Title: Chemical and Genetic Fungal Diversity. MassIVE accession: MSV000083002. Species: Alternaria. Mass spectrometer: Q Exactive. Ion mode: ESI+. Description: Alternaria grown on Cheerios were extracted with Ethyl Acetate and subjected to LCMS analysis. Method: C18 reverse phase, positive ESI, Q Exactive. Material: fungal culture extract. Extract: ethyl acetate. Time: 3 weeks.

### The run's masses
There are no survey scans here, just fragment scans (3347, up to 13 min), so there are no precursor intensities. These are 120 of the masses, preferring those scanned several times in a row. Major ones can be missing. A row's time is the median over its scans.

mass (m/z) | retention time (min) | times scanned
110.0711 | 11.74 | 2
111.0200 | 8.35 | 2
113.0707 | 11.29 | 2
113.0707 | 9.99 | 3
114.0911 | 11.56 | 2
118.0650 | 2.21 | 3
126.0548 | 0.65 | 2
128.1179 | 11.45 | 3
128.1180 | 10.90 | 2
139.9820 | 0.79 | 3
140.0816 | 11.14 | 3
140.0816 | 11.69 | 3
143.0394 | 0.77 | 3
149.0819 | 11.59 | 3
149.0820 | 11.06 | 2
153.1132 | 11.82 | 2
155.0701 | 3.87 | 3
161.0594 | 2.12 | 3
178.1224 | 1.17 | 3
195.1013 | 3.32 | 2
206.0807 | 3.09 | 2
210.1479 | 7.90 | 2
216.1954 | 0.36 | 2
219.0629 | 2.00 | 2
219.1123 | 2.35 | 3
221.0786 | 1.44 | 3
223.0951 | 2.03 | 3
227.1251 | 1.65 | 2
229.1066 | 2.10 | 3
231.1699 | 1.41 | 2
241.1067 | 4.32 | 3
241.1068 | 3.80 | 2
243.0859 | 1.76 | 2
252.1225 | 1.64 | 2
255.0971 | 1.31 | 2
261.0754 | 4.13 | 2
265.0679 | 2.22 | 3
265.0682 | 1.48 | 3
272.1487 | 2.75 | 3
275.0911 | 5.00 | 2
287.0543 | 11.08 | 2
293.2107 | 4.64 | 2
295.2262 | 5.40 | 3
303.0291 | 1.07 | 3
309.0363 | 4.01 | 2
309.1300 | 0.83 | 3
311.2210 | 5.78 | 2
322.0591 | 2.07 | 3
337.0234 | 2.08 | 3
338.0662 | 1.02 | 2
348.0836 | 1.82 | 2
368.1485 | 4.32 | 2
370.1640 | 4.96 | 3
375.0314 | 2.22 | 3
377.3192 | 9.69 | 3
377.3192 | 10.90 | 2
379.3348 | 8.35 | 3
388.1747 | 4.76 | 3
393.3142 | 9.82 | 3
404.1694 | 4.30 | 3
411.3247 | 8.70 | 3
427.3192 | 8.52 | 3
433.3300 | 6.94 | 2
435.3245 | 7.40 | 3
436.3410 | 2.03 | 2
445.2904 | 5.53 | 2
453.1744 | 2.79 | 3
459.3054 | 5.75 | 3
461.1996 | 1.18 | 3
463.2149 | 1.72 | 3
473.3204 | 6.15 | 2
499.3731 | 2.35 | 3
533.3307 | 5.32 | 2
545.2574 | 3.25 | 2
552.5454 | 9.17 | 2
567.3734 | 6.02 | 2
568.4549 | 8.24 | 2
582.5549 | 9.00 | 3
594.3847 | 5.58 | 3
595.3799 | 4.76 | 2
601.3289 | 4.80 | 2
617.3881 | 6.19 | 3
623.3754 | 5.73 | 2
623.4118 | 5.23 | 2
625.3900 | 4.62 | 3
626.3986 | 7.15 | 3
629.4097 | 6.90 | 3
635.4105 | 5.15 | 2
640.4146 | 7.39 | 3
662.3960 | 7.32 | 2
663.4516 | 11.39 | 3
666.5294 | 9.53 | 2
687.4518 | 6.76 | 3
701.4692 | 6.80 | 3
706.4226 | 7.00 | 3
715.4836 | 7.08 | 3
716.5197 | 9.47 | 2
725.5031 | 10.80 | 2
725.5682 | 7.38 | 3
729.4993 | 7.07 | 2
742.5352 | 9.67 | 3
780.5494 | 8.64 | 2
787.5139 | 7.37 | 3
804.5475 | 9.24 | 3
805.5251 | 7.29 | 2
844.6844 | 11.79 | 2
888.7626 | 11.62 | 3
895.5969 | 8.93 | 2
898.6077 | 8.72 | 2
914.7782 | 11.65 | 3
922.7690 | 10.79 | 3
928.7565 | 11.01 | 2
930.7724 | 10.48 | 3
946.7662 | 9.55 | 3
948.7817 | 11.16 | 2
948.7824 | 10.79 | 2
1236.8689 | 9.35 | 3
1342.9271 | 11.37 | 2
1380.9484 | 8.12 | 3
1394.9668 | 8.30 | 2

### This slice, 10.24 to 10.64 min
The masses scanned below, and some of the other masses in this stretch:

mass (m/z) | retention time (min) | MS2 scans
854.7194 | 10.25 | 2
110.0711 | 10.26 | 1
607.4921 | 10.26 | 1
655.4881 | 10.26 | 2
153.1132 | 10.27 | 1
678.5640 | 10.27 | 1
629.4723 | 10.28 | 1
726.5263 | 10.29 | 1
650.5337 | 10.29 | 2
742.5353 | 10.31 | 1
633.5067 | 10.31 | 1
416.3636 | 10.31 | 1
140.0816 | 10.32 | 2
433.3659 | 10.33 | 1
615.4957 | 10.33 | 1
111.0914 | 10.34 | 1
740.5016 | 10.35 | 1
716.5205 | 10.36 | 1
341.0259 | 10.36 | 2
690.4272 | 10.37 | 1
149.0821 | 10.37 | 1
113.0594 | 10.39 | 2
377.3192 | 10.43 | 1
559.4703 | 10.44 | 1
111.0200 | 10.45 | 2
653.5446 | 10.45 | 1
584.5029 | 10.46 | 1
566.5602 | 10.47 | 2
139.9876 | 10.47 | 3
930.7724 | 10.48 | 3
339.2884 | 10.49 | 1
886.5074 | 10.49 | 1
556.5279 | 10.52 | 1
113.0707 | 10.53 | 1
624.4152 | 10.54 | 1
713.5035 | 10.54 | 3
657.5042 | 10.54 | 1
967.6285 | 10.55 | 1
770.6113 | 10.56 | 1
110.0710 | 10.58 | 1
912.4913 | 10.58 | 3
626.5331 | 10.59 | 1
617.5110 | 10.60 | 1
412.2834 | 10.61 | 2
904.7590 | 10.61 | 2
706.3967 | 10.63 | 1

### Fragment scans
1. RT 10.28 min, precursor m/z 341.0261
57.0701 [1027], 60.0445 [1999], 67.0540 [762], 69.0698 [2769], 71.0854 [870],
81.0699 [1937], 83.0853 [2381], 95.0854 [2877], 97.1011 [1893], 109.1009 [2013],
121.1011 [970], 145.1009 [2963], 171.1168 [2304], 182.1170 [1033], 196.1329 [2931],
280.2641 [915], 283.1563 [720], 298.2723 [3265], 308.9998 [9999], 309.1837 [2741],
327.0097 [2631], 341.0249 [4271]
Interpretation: Likely formula C15H10O8 ([M+Na]+, ion C15H10NaO8+).

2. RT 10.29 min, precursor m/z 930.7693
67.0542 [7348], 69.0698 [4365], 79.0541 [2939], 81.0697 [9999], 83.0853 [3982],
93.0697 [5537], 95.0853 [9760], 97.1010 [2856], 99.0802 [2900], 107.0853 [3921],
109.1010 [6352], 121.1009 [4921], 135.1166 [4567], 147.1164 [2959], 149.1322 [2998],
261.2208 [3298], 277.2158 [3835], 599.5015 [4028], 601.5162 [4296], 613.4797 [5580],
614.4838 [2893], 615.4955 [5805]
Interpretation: Likely formula C57H100O8 ([M+NH4]+, ion C57H104NO8+). Estimated probability 0.87.
Peak formulas, by exact mass:
  m/z 67.0542 C5H7+
  m/z 69.0698 C5H9+
  m/z 79.0541 C6H7+
  m/z 81.0697 C6H9+
  m/z 83.0853 C6H11+
  m/z 93.0697 C7H9+
  m/z 95.0853 C7H11+
  m/z 97.1010 C7H13+
  m/z 99.0802 C6H11O+
  m/z 107.0853 C8H11+
  m/z 109.1010 C8H13+
  m/z 121.1009 C9H13+
  m/z 135.1166 C10H15+
  m/z 147.1164 C11H15+
  m/z 149.1322 C11H17+
  m/z 261.2208 C18H29O+
  m/z 277.2158 C18H29O2+
  m/z 599.5015 C39H67O4+
  m/z 601.5162 C39H69O4+
  m/z 613.4797 C39H65O5+
  m/z 615.4955 C39H67O5+

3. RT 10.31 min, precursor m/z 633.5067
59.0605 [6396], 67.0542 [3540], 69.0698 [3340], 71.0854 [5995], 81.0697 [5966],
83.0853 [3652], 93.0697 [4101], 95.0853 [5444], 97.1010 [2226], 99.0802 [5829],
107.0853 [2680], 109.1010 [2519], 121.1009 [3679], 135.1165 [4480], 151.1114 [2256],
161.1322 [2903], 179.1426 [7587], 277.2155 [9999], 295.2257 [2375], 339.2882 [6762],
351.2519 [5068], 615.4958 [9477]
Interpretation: Ion formula probably C39H69O6+.
Peak formulas, by exact mass:
  m/z 67.0542 C5H7+
  m/z 69.0698 C5H9+
  m/z 71.0854 C5H11+
  m/z 81.0697 C6H9+
  m/z 83.0853 C6H11+
  m/z 93.0697 C7H9+
  m/z 95.0853 C7H11+
  m/z 97.1010 C7H13+
  m/z 99.0802 C6H11O+
  m/z 107.0853 C8H11+
  m/z 109.1010 C8H13+
  m/z 121.1009 C9H13+
  m/z 135.1165 C10H15+
  m/z 151.1114 C10H15O+
  m/z 161.1322 C12H17+
  m/z 179.1426 C12H19O+
  m/z 277.2155 C18H29O2+
  m/z 295.2257 C18H31O3+
  m/z 339.2882 C21H39O3+
  m/z 351.2519 C21H35O4+
  m/z 615.4958 C39H67O5+

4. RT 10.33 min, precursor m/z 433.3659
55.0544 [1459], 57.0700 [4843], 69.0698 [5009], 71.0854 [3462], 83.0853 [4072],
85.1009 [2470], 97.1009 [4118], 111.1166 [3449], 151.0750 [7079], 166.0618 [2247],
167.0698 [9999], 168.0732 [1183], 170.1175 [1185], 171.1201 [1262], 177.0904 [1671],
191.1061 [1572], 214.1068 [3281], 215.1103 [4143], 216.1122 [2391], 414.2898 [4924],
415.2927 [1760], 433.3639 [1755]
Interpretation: Likely formula C28H48O3 ([M+H]+, ion C28H49O3+). Estimated probability 0.75. Likely class: Prenol lipids.
Peak formulas, by exact mass:
  m/z 55.0544 C4H7+
  m/z 57.0700 C4H9+
  m/z 69.0698 C5H9+
  m/z 71.0854 C5H11+
  m/z 83.0853 C6H11+
  m/z 85.1009 C6H13+
  m/z 97.1009 C7H13+
  m/z 111.1166 C8H15+
  m/z 151.0750 C9H11O2+
  m/z 166.0618 C9H10O3+•
  m/z 167.0698 C9H11O3+
  m/z 177.0904 C11H13O2+
  m/z 191.1061 C12H15O2+
  m/z 433.3639 C28H49O3+ precursor

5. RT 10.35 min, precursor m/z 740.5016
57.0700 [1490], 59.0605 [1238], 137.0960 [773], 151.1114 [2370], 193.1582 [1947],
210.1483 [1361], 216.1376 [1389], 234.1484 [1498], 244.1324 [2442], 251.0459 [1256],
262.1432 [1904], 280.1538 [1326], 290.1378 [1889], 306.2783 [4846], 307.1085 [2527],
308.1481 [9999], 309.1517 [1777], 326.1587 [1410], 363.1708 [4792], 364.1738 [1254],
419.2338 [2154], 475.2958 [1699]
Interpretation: Small ions: 151.1114 C10H15O+, 137.0960 C9H13O+, 59.0605 C2H7N2+, 57.0700 C4H9+. No formula scored well. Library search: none.

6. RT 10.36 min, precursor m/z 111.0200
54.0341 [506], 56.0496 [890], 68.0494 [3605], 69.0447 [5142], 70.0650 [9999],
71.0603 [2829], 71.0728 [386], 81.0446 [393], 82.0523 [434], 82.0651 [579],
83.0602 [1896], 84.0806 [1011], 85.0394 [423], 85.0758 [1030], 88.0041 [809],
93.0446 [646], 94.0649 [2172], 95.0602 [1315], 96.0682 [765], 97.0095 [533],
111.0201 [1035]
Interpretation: No formula scored well. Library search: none.

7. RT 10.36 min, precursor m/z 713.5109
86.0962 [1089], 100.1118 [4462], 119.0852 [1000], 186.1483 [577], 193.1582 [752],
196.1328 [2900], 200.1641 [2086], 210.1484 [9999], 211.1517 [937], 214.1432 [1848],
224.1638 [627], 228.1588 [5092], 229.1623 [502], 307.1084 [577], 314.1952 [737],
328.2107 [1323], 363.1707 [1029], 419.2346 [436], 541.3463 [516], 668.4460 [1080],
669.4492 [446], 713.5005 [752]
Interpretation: Small ions: 119.0852 C9H11+, 100.1118 C6H14N+, 86.0962 C5H12N+. Tentative formulas, best first: C39H73N2O7S+, score 0.15. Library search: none.

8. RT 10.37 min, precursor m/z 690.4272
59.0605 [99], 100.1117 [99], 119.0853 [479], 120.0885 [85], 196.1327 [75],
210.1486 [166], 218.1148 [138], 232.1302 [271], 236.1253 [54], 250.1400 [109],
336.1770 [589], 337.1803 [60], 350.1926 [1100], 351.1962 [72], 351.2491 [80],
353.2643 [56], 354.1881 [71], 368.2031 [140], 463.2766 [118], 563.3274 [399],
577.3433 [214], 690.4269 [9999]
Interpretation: Likely formula C35H61N3O9 ([M+Na]+, ion C35H61N3NaO9+). Estimated probability 0.89. Likely class: Peptidomimetics.
Peak formulas, by exact mass:
  m/z 59.0605 C2H7N2+
  m/z 100.1117 C6H14N+
  m/z 119.0853 C9H11+
  m/z 196.1327 C11H18NO2+
  m/z 210.1486 C12H20NO2+
  m/z 218.1148 C11H17NNaO2+
  m/z 232.1302 C12H19NNaO2+
  m/z 236.1253 C11H19NNaO3+
  m/z 354.1881 C16H29NNaO6+
  m/z 463.2766 C23H40N2NaO6+
  m/z 563.3274 C28H48N2NaO8+
  m/z 577.3433 C29H50N2NaO8+
  m/z 690.4269 C35H61N3NaO9+ precursor

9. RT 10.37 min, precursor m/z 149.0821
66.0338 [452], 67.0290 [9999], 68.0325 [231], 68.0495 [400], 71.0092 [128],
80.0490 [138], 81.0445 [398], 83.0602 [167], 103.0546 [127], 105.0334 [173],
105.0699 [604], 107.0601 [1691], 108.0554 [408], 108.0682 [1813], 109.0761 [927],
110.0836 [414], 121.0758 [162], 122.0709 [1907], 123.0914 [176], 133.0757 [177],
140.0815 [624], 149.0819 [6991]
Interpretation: Likely formula C7H8N4 ([M+H]+, ion C7H9N4+). Estimated probability 0.80.
Peak formulas, by exact mass:
  m/z 66.0338 C4H4N+
  m/z 67.0290 C3H3N2+
  m/z 68.0495 C4H6N+
  m/z 107.0601 C6H7N2+
  m/z 108.0554 C5H6N3+
  m/z 108.0682 C6H8N2+•
  m/z 109.0761 C6H9N2+
  m/z 122.0709 C6H8N3+
  m/z 149.0819 C7H9N4+ precursor
Possible structures for C7H8N4 [M+H]+ (probability):
  (4,6-Dimethylpyrimidin-2-yl)cyanamide, Cc1cc(C)nc(NC#N)n1, p=0.17
  (2,6-dimethylpyrimidin-4-yl)cyanamide, Cc1cc(NC#N)nc(C)n1, p=0.10
  5,7-dimethyl-[1,2,4]triazolo[1,5-a]pyrimidine, Cc1cc(C)n2ncnc2n1, p=0.06
  not listed, p=0.67

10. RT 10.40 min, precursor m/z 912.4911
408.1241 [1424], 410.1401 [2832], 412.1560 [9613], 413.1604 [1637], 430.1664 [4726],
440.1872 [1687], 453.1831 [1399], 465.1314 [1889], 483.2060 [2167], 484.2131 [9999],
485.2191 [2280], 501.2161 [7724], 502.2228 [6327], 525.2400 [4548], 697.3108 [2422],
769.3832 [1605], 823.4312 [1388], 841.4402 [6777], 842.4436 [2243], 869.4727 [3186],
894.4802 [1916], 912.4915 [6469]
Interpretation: Precursor loses H2O to 894.4802. No formula scored well. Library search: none.

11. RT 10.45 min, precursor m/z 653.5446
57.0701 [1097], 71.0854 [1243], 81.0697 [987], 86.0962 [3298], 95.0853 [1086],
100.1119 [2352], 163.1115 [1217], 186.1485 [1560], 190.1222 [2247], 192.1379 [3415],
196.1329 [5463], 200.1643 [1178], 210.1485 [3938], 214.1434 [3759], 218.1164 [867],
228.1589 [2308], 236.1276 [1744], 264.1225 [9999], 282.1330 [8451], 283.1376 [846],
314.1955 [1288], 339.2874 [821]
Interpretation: Small ions: 163.1115 C11H15O+, 100.1119 C6H14N+, 95.0853 C7H11+, 86.0962 C5H12N+, 81.0697 C6H9+, 71.0854 C5H11+, 57.0701 C4H9+. Often a marker: 86.0962 (leucine or isoleucine immonium); isomers are possible. Tentative formulas, best first: C38H73N2O6+, score 0.48. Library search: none.

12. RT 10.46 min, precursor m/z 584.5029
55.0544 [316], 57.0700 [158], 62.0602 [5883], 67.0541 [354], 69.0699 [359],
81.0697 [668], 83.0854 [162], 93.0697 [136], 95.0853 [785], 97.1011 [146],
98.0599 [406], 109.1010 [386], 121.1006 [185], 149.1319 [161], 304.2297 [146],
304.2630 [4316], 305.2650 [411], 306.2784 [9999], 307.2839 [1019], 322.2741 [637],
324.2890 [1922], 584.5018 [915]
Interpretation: Likely formula C38H65NO3 ([M+H]+, ion C38H66NO3+). Estimated probability 0.71.
Peak formulas, by exact mass:
  m/z 62.0602 C2H8NO+
  m/z 81.0697 C6H9+
  m/z 95.0853 C7H11+
  m/z 98.0599 C5H8NO+
  m/z 304.2630 C20H34NO+
  m/z 306.2784 C20H36NO+
  m/z 322.2741 C20H36NO2+
  m/z 324.2890 C20H38NO2+
  m/z 584.5018 C38H66NO3+ precursor
Possible structures for C38H65NO3 [M+H]+ (probability):
  CCC=CCC=CCC=CCCCCCCCC(=O)OCCNC(=O)CCCCCCCC=CCC=CCCCCC (in silico), p=0.10
  CCC=CCC=CCC=CCCCCCCCC(=O)N(CCO)C(=O)CCCCCCCC=CCC=CCCCCC (in silico), p=0.05
  not listed, p=0.85

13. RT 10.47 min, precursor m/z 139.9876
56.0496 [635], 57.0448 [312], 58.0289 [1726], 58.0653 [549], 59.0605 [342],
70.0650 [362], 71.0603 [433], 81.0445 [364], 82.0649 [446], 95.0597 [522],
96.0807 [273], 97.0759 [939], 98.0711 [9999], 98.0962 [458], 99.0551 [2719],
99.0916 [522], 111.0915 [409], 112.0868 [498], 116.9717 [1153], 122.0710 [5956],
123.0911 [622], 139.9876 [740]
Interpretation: No formula scored well. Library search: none.

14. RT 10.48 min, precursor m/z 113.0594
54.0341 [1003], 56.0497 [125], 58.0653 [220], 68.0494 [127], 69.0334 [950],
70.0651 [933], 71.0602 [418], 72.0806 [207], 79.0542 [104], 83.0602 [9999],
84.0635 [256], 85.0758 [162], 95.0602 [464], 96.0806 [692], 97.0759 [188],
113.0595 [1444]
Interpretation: Composition C6H9O2+; not identified further. May be an in-source fragment. Much of the strong signal is not assigned to this ion.

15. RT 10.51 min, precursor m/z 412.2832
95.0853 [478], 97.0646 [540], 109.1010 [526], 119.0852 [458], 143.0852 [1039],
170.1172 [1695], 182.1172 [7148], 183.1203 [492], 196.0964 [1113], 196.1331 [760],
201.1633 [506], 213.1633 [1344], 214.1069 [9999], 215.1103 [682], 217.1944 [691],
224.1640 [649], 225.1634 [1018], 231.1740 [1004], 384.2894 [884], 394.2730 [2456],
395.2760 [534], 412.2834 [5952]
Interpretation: Composition C26H38NO3+; not identified further. Estimated probability 0.99. Likely class: Prenol lipids.
Peak formulas, by exact mass:
  m/z 95.0853 C7H11+
  m/z 97.0646 C6H9O+
  m/z 109.1010 C8H13+
  m/z 119.0852 C9H11+
  m/z 143.0852 C11H11+
  m/z 170.1172 C9H16NO2+
  m/z 182.1172 C10H16NO2+
  m/z 196.0964 C10H14NO3+
  m/z 196.1331 C11H18NO2+
  m/z 201.1633 C15H21+
  m/z 213.1633 C16H21+
  m/z 217.1944 C16H25+
  m/z 224.1640 C13H22NO2+
  m/z 225.1634 C17H21+
  m/z 231.1740 C16H23O+
  m/z 384.2894 C25H38NO2+
  m/z 394.2730 C26H36NO2+
  m/z 412.2834 C26H38NO3+ precursor

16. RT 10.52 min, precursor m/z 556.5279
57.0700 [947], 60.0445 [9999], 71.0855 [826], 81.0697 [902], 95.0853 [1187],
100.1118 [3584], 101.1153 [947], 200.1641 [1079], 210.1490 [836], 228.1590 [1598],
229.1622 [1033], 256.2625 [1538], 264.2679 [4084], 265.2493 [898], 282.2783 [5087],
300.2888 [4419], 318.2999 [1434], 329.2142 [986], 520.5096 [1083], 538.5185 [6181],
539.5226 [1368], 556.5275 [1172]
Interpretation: A weak lead: Cer 34:0;O3, C34H69NO4, [M+H]+. Estimated probability 0.69.
Peak formulas, by exact mass:
  m/z 57.0700 C4H9+
  m/z 60.0445 C2H6NO+
  m/z 71.0855 C5H11+
  m/z 81.0697 C6H9+
  m/z 95.0853 C7H11+
  m/z 100.1118 C6H14N+
  m/z 200.1641 C11H22NO2+
  m/z 210.1490 C12H20NO2+
  m/z 228.1590 C12H22NO3+
  m/z 256.2625 C16H34NO+
  m/z 264.2679 C18H34N+
  m/z 282.2783 C18H36NO+
  m/z 300.2888 C18H38NO2+
  m/z 318.2999 C18H40NO3+
  m/z 520.5096 C34H66NO2+
  m/z 538.5185 C34H68NO3+
  m/z 556.5275 C34H70NO4+ precursor

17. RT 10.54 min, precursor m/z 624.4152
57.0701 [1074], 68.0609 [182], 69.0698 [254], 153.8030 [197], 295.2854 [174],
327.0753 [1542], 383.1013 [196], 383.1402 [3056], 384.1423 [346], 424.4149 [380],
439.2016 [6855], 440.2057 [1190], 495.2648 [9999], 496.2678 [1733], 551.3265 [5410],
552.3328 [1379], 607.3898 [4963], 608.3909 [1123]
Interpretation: Ion formula probably C38H59NO4P+. Estimated probability 0.64.
Peak formulas, by exact mass:
  m/z 57.0701 C4H9+
  m/z 383.1402 C22H24O4P+
  m/z 439.2016 C26H32O4P+
  m/z 495.2648 C30H40O4P+
  m/z 551.3265 C34H48O4P+
  m/z 607.3898 C38H56O4P+
Possible structures for C38H55O4P [M+NH4]+ (probability):
  CC(C)(C)c1ccc(OP(=O)(Oc2ccc(C(C)(C)C)cc2C(C)(C)C)Oc2ccc(C(C)(C)C)cc2C(C)(C)C)cc1 (in silico), p=0.17
  not listed, p=0.83

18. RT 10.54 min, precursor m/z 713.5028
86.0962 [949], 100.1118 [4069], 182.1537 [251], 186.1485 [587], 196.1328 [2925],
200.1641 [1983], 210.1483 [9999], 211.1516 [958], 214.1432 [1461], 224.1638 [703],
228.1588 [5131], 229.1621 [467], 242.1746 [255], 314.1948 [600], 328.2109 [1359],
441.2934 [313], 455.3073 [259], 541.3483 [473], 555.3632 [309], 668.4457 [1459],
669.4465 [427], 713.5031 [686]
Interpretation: Precursor loses C2H7N to 668.4457. Tentative formulas, best first: C37H69N4O9+, score 0.50. Under C37H69N4O9+: assigned ions: 668.4457 C35H62N3O9+, 541.3483 C28H49N2O8+, 328.2109 C17H30NO5+, 314.1948 C16H28NO5+, 228.1588 C12H22NO3+, 224.1638 C13H22NO2+, 214.1432 C11H20NO3+, 210.1483 C12H20NO2+, 200.1641 C11H22NO2+, 196.1328 C11H18NO2+, 186.1485 C10H20NO2+, 100.1118 C6H14N+, 86.0962 C5H12N+. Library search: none.

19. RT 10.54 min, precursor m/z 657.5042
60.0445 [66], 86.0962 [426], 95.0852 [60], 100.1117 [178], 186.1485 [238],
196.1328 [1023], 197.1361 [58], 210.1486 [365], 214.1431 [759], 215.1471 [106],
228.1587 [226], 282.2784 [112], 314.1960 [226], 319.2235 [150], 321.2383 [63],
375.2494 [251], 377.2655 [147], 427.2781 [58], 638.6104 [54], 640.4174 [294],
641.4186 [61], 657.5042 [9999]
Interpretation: Small ions: 100.1117 C6H14N+, 95.0852 C7H11+, 86.0962 C5H12N+, 60.0445 C2H6NO+. Often a marker: 86.0962 (leucine or isoleucine immonium); isomers are possible. No formula scored well. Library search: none.

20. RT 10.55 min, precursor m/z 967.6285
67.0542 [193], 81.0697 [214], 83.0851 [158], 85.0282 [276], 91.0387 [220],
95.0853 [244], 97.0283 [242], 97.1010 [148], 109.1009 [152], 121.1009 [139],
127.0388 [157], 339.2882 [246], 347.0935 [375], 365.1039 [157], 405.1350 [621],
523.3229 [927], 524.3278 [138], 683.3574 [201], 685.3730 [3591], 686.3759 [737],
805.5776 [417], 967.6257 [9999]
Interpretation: Precursor loses C6H10O5 to 805.5776. Small ions: 97.0283 C5H5O2+, 95.0853 C7H11+, 91.0387 C3H7O3+, 85.0282 C4H5O2+, 81.0697 C6H9+, 67.0542 C5H7+. No formula scored well. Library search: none.

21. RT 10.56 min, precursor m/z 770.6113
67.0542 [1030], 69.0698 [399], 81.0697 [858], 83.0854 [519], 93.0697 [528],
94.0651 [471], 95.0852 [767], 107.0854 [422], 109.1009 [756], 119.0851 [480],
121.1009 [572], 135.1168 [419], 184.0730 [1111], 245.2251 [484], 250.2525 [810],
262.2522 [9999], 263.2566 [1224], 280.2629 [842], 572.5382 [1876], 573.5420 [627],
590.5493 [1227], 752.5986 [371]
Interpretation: Likely formula C44H83NO9 ([M+H]+, ion C44H84NO9+). Estimated probability 0.99. Likely class: Sphingolipids.
Peak formulas, by exact mass:
  m/z 67.0542 C5H7+
  m/z 81.0697 C6H9+
  m/z 83.0854 C6H11+
  m/z 93.0697 C7H9+
  m/z 94.0651 C6H8N+
  m/z 95.0852 C7H11+
  m/z 107.0854 C8H11+
  m/z 109.1009 C8H13+
  m/z 119.0851 C9H11+
  m/z 121.1009 C9H13+
  m/z 135.1168 C10H15+
  m/z 245.2251 C18H29+
  m/z 250.2525 C17H32N+
  m/z 262.2522 C18H32N+
  m/z 280.2629 C18H34NO+
  m/z 572.5382 C38H70NO2+
  m/z 590.5493 C38H72NO3+

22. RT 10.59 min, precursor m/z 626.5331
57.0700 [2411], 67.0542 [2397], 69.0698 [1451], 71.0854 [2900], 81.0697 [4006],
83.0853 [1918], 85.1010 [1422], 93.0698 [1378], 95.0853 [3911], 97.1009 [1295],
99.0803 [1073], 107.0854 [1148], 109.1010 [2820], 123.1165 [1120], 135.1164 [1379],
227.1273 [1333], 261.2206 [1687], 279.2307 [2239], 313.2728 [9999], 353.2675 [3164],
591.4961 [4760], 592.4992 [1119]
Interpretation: Likely formula C37H68O6 ([M+NH4]+, ion C37H72NO6+). Estimated probability 0.99. Likely class: Glycerolipids.
Peak formulas, by exact mass:
  m/z 57.0700 C4H9+
  m/z 67.0542 C5H7+
  m/z 69.0698 C5H9+
  m/z 71.0854 C5H11+
  m/z 81.0697 C6H9+
  m/z 83.0853 C6H11+
  m/z 85.1010 C6H13+
  m/z 93.0698 C7H9+
  m/z 95.0853 C7H11+
  m/z 97.1009 C7H13+
  m/z 99.0803 C6H11O+
  m/z 107.0854 C8H11+
  m/z 109.1010 C8H13+
  m/z 123.1165 C9H15+
  m/z 135.1164 C10H15+
  m/z 227.1273 C12H19O4+
  m/z 261.2206 C18H29O+
  m/z 279.2307 C18H31O2+
  m/z 313.2728 C19H37O3+
  m/z 353.2675 C21H37O4+
  m/z 591.4961 C37H67O5+

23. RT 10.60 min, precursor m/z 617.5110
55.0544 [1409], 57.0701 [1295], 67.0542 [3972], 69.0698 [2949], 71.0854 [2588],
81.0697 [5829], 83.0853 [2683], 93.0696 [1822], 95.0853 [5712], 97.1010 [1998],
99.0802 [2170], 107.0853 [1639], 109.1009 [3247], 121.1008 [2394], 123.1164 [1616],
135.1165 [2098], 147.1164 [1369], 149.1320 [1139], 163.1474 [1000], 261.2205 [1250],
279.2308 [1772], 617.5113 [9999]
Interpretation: Ion formula probably C39H69O5+.
Peak formulas, by exact mass:
  m/z 55.0544 C4H7+
  m/z 57.0701 C4H9+
  m/z 67.0542 C5H7+
  m/z 69.0698 C5H9+
  m/z 71.0854 C5H11+
  m/z 81.0697 C6H9+
  m/z 83.0853 C6H11+
  m/z 93.0696 C7H9+
  m/z 95.0853 C7H11+
  m/z 97.1010 C7H13+
  m/z 99.0802 C6H11O+
  m/z 107.0853 C8H11+
  m/z 109.1009 C8H13+
  m/z 121.1008 C9H13+
  m/z 123.1164 C9H15+
  m/z 135.1165 C10H15+
  m/z 147.1164 C11H15+
  m/z 149.1320 C11H17+
  m/z 163.1474 C12H19+
  m/z 261.2205 C18H29O+
  m/z 279.2308 C18H31O2+
  m/z 617.5113 C39H69O5+ precursor

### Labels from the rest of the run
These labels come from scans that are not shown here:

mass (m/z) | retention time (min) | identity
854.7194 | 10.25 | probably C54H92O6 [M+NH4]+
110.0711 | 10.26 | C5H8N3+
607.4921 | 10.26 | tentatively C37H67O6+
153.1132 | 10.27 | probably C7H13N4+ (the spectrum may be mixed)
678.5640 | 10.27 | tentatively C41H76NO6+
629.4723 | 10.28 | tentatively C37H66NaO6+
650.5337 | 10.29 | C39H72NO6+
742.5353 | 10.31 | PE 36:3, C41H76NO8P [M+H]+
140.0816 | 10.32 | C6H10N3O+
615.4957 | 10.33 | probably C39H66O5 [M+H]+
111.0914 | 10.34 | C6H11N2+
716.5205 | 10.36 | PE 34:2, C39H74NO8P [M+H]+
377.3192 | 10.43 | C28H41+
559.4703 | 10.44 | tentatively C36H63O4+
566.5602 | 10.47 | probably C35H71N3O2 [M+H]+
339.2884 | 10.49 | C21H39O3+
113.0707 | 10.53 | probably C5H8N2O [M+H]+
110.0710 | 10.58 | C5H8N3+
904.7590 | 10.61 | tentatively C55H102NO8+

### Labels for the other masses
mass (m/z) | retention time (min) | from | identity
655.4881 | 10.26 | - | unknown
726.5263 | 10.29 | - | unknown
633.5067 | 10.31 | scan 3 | tentatively C39H69O6+
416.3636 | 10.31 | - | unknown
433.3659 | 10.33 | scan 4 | probably C28H48O3 [M+H]+
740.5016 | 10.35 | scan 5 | unknown
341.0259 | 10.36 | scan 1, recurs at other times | probably C15H10O8 [M+Na]+ (perhaps background, or a peak's tail)
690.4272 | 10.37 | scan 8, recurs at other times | probably C35H61N3O9 [M+Na]+ (perhaps background, or a peak's tail)
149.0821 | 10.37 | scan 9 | probably C7H8N4 [M+H]+
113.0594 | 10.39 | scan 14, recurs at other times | probably C6H9O2+ (the spectrum may be mixed) (perhaps background, or a peak's tail)
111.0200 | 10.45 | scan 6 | unknown
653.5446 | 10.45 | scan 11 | unknown
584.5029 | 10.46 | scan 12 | probably C38H65NO3 [M+H]+
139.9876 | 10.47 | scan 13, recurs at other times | unknown (perhaps background, or a peak's tail)
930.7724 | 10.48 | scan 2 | probably C57H100O8 [M+NH4]+
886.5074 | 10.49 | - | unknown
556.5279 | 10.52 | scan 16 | tentatively Cer 34:0;O3, C34H69NO4 [M+H]+
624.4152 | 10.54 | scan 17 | tentatively C38H59NO4P+
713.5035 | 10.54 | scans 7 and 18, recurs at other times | unknown (perhaps background, or a peak's tail)
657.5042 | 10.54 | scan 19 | unknown
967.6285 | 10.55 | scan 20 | unknown
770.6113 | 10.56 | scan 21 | probably C44H83NO9 [M+H]+
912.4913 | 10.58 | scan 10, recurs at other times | unknown (perhaps background, or a peak's tail)
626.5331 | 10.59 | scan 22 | probably C37H68O6 [M+NH4]+
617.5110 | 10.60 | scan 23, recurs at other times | tentatively C39H69O5+ (perhaps background, or a peak's tail)
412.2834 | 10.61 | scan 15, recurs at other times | C26H38NO3+ (perhaps background, or a peak's tail)
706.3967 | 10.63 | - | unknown